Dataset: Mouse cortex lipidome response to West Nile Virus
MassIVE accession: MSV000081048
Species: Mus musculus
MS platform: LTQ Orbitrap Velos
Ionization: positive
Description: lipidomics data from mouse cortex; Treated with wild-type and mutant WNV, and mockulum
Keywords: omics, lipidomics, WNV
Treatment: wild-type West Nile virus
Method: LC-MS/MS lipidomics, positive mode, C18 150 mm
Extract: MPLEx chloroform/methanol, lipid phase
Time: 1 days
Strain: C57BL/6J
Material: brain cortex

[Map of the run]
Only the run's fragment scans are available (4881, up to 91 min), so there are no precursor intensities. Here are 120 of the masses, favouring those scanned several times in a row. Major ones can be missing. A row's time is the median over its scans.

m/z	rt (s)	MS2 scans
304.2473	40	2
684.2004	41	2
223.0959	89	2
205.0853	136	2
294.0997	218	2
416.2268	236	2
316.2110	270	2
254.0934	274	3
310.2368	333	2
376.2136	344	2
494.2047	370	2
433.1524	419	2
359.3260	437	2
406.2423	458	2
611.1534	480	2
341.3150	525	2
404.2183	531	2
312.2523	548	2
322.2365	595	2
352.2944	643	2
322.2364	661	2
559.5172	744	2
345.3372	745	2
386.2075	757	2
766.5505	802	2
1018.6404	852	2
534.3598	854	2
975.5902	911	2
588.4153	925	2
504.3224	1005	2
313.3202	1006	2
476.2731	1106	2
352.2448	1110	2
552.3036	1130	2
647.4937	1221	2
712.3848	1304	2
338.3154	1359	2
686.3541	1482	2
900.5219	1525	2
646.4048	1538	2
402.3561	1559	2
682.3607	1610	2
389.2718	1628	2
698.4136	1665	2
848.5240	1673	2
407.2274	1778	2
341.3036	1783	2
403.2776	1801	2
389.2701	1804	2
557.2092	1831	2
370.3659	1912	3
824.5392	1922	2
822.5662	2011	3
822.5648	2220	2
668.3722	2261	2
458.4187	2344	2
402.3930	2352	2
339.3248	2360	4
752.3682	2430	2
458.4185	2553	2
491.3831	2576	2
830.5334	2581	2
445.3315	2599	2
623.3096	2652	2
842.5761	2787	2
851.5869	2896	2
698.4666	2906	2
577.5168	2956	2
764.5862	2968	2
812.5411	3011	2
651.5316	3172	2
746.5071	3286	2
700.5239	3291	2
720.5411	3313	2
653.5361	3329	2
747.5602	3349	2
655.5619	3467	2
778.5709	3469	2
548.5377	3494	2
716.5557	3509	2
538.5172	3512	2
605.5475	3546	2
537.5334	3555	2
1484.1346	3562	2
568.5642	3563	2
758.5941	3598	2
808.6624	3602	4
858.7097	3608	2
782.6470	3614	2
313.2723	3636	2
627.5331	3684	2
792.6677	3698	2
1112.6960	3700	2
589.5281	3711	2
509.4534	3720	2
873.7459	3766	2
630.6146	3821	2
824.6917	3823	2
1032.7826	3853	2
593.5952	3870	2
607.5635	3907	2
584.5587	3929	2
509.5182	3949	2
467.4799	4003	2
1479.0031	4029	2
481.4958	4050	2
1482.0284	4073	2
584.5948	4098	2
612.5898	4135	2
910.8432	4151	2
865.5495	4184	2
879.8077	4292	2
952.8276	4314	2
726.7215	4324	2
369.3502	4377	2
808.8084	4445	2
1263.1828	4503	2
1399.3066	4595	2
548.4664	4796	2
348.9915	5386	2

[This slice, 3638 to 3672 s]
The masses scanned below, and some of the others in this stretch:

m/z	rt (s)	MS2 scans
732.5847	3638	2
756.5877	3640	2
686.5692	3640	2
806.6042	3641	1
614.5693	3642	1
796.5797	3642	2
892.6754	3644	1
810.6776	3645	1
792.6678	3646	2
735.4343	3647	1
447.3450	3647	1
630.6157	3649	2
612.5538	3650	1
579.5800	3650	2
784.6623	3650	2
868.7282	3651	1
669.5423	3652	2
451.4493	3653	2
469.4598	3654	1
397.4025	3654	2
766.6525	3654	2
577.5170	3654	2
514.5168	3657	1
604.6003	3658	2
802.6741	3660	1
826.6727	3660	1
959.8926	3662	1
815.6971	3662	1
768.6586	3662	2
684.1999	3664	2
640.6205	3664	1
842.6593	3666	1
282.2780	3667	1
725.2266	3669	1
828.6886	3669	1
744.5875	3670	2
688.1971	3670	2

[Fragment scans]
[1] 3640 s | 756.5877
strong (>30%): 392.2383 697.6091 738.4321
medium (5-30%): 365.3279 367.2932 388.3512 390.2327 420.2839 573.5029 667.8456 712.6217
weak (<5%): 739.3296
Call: The ion is C43H83NO7P+. A better scan would help confirm this.

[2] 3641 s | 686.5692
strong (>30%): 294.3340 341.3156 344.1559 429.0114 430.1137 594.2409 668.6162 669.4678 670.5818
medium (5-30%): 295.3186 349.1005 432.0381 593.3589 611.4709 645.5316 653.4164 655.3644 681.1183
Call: The ion is C43H76NO5+. A better scan would help confirm this.

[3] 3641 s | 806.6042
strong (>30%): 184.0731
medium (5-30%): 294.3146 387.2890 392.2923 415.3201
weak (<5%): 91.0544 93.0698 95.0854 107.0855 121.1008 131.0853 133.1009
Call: Tentative composition C47H85NO7P+.
Assigned peaks: 93.0698 C7H9+; 95.0854 C7H11+; 184.0731 C5H15NO4P+; 294.3146 C20H40N+; 387.2890 C25H39O3+; 392.2923 C20H43NO4P+; 415.3201 C27H43O3+

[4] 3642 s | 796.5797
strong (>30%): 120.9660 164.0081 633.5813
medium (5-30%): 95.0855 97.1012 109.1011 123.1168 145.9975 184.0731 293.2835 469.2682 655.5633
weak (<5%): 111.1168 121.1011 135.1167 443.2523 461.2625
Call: Tentative composition C43H84NNaO8P+. Class: Glycerophospholipids.
Assigned peaks: 95.0855 C7H11+; 97.1012 C7H13+; 109.1011 C8H13+; 111.1168 C8H15+; 123.1168 C9H15+; 145.9975 C2H6NNaO3P+; 164.0081 C2H8NNaO4P+; 293.2835 C20H37O+; 443.2523 C21H41NaO6P+; 461.2625 C21H43NaO7P+; 469.2682 C23H43NaO6P+; 633.5813 C41H77O4+; 655.5633 C41H76NaO4+

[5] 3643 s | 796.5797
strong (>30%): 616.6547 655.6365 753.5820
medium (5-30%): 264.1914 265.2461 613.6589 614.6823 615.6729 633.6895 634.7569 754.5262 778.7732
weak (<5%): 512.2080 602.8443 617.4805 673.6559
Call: Tentative composition C43H84NNaO8P+. A better scan would help confirm this.

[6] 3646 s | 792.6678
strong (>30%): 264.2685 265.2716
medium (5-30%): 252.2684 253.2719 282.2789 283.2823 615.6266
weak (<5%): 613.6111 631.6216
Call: Tentatively the lipid HexCer 42:2;O2 (C48H91NO8, [M+H-H2O]+).
Assigned peaks: 252.2684 C17H34N+; 264.2685 C18H34N+; 282.2789 C18H36NO+

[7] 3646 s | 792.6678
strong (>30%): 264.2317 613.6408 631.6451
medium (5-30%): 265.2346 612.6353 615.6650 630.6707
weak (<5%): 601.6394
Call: The ion is C48H90NO7+. A better scan would help confirm this.

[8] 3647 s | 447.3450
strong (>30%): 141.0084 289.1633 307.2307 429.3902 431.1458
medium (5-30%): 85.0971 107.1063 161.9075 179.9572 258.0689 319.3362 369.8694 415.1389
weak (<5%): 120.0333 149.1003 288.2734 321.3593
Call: Tentative composition C28H47O4+. Some main peaks are unassigned, so the spectrum may be mixed.

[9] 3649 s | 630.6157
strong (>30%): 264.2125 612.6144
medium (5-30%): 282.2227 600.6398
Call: The ion is C42H80NO2+. A better scan would help confirm this.

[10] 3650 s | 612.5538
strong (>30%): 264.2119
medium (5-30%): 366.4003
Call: Tentative composition C37H74NO5+. A better scan would help confirm this. Some main peaks are unassigned, so the spectrum may be mixed.

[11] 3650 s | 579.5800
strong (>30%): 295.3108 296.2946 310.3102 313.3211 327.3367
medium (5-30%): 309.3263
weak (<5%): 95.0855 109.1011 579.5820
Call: Likely N-[2-(heptadecanoylamino)ethyl]octadecanamide, CCCCCCCCCCCCCCCCCC(=O)NCCNC(=O)CCCCCCCCCCCCCCCC or a close isomer (C37H74N2O2, [M+H]+). Class: Fatty Acyls.
Assigned peaks: 95.0855 C7H11+; 295.3108 C19H39N2+; 296.2946 C19H38NO+; 309.3263 C20H41N2+; 310.3102 C20H40NO+; 313.3211 C19H41N2O+; 327.3367 C20H43N2O+; 579.5820 precursor

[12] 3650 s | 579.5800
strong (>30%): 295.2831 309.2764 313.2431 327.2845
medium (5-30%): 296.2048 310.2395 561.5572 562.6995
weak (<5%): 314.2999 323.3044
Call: The ion is C37H75N2O2+. A better scan would help confirm this.

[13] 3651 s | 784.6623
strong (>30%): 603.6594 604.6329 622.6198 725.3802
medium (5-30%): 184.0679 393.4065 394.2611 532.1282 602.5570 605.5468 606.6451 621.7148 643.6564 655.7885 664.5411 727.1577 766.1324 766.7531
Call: The ion is C46H90NO8+. A better scan would help confirm this.

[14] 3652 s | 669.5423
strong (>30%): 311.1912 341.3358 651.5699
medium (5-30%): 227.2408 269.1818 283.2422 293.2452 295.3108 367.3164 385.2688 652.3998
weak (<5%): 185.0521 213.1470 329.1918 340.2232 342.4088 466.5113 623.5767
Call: Tentative composition C43H73O5+. A better scan would help confirm this. Some main peaks are unassigned, so the spectrum may be mixed.

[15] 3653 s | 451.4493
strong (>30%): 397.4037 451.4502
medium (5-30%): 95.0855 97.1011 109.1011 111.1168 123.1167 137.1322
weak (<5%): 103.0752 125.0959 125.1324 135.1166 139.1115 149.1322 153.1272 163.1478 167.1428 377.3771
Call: Ranked ion formulas (unconfirmed): C30H59O2+, score 0.89. If C30H59O2+: peaks explained: 397.4037 C26H53O2+, 377.3771 C26H49O+, 167.1428 C11H19O+, 163.1478 C12H19+, 153.1272 C10H17O+, 149.1322 C11H17+, 139.1115 C9H15O+, 137.1322 C10H17+, 135.1166 C10H15+, 125.1324 C9H17+, 125.0959 C8H13O+, 123.1167 C9H15+, 111.1168 C8H15+, 109.1011 C8H13+, 103.0752 C5H11O2+, 97.1011 C7H13+, 95.0855 C7H11+.

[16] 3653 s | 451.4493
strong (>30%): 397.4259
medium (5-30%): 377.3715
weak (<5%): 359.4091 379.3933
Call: Tentative composition C30H59O2+. This ion alone may not settle the call. Some main peaks are unassigned, so the spectrum may be mixed.

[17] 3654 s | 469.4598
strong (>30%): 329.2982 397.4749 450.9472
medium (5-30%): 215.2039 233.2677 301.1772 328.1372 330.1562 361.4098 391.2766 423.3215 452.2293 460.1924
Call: Tentative composition C30H61O3+. A better scan would help confirm this.

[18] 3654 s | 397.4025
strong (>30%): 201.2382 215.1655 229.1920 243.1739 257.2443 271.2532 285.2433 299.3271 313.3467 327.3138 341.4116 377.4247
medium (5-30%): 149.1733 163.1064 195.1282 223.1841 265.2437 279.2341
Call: Tentative composition C26H53O2+. Some main peaks are unassigned, so the spectrum may be mixed.

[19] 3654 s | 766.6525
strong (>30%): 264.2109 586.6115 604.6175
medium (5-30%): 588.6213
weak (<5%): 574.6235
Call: The ion is C46H88NO7+. A better scan would help confirm this.

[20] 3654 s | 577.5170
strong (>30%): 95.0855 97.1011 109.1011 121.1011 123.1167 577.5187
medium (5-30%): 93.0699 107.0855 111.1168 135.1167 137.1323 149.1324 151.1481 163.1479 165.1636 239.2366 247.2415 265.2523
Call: The ion is C37H69O4+. Class: Glycerolipids.
Assigned peaks: 93.0699 C7H9+; 95.0855 C7H11+; 97.1011 C7H13+; 107.0855 C8H11+; 109.1011 C8H13+; 111.1168 C8H15+; 121.1011 C9H13+; 123.1167 C9H15+; 135.1167 C10H15+; 137.1323 C10H17+; 149.1324 C11H17+; 151.1481 C11H19+; 163.1479 C12H19+; 165.1636 C12H21+; 239.2366 C16H31O+; 247.2415 C18H31+; 265.2523 C18H33O+; 577.5187 precursor

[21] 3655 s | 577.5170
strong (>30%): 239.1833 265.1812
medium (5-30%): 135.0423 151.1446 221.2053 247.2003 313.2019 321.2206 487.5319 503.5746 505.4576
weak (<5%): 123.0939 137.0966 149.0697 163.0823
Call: Tentative composition C37H69O4+. A better scan would help confirm this.

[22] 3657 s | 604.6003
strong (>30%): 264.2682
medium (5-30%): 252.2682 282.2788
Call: The fragments point to ceramide: Cer 18:1;O2/22:0, C40H79NO3, [M+H-H2O]+.
Assigned peaks: 252.2682 C17H34N+; 264.2682 C18H34N+; 282.2788 C18H36NO+

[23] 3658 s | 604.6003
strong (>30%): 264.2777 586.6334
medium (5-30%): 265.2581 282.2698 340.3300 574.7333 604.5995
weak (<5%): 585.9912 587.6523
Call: The ion is C40H78NO2+. A better scan would help confirm this. Some main peaks are unassigned, so the spectrum may be mixed.

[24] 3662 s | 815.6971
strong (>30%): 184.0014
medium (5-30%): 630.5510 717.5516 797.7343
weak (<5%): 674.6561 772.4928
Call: Tentative composition C47H96N2O6P+. A better scan would help confirm this.

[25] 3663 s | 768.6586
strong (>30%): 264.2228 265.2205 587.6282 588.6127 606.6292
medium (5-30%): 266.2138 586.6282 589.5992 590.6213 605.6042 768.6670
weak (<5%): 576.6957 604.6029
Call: Tentative composition C46H88NO7+. The selected precursor is its M+2 isotope peak.

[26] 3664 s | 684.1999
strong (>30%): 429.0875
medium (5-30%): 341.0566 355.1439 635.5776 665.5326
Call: Reads as siloxane background ion. A better scan would help confirm this.

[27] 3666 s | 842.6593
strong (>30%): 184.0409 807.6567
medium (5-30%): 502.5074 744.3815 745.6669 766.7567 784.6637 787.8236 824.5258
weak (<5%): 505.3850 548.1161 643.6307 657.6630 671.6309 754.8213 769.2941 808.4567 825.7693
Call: The ion is C48H93NO8P+. A better scan would help confirm this.

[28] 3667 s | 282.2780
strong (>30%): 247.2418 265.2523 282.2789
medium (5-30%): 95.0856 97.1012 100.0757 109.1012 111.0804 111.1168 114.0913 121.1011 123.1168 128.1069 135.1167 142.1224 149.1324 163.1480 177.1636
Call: Tentatively the lipid FA 18:1 amide (C18H35NO, [M+H]+).
Assigned peaks: 95.0856 C7H11+; 97.1012 C7H13+; 100.0757 C5H10NO+; 109.1012 C8H13+; 111.0804 C7H11O+; 111.1168 C8H15+; 114.0913 C6H12NO+; 121.1011 C9H13+; 123.1168 C9H15+; 128.1069 C7H14NO+; 135.1167 C10H15+; 142.1224 C8H16NO+; 149.1324 C11H17+; 247.2418 C18H31+ (H2O + NH3 lost); 265.2523 C18H33O+ (NH3 lost); 282.2789 precursor

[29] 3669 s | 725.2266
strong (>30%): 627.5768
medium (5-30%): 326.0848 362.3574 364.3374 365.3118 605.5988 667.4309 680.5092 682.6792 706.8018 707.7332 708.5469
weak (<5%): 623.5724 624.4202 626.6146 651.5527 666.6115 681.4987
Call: Tentative composition C33H41O18+. A better scan would help confirm this. Some main peaks are unassigned, so the spectrum may be mixed.

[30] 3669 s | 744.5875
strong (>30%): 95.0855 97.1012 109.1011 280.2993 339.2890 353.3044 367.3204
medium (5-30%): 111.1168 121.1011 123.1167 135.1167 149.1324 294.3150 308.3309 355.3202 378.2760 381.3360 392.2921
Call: Likely formula C42H82NO7P ([M+H]+, ion C42H83NO7P+). Class: Glycerophospholipids.
Assigned peaks: 95.0855 C7H11+; 97.1012 C7H13+; 109.1011 C8H13+; 111.1168 C8H15+; 121.1011 C9H13+; 123.1167 C9H15+; 135.1167 C10H15+; 149.1324 C11H17+; 280.2993 C19H38N+; 294.3150 C20H40N+; 308.3309 C21H42N+; 339.2890 C21H39O3+; 353.3044 C22H41O3+; 355.3202 C22H43O3+; 367.3204 C23H43O3+; 378.2760 C19H41NO4P+; 381.3360 C24H45O3+; 392.2921 C20H43NO4P+

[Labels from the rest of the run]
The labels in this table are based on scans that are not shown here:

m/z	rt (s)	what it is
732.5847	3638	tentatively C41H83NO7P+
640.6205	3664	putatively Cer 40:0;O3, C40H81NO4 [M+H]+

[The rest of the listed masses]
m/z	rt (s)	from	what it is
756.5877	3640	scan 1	probably C43H83NO7P+
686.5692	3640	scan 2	probably C43H76NO5+
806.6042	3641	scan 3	tentatively C47H85NO7P+
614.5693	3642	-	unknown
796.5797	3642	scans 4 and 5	tentatively C43H84NNaO8P+
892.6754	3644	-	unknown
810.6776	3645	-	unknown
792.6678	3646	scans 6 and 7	tentatively HexCer 42:2;O2, C48H91NO8 [M+H-H2O]+
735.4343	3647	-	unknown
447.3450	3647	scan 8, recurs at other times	tentatively C28H47O4+ (the spectrum may be mixed) (perhaps background, or a peak's tail)
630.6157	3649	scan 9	probably C42H80NO2+
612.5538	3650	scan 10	tentatively C37H74NO5+ (the spectrum may be mixed)
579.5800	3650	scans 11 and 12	likely N-[2-(heptadecanoylamino)ethyl]octadecanamide or an isomer, C37H74N2O2 [M+H]+, usually a lab contaminant
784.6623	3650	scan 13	probably C46H90NO8+
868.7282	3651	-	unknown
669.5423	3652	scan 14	tentatively C43H73O5+ (the spectrum may be mixed)
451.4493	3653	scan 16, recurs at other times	tentatively C30H59O2+ (the spectrum may be mixed) (perhaps background, or a peak's tail)
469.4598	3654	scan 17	tentatively C30H61O3+
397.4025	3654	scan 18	tentatively C26H53O2+ (the spectrum may be mixed)
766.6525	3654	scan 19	probably C46H88NO7+
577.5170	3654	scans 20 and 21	C37H69O4+
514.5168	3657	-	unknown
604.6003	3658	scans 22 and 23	Cer 18:1;O2/22:0, C40H79NO3 [M+H-H2O]+
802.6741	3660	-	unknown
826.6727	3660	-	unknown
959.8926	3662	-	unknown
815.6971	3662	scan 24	tentatively C47H96N2O6P+
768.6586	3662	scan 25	perhaps an isotope peak of C46H88NO7+
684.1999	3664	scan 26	probably a siloxane background ion
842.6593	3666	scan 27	probably C48H93NO8P+
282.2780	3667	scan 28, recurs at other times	tentatively FA 18:1 amide, C18H35NO [M+H]+, usually a lab contaminant (perhaps background, or a peak's tail)
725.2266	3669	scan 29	tentatively C33H41O18+ (the spectrum may be mixed)
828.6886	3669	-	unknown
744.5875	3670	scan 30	probably C42H82NO7P [M+H]+
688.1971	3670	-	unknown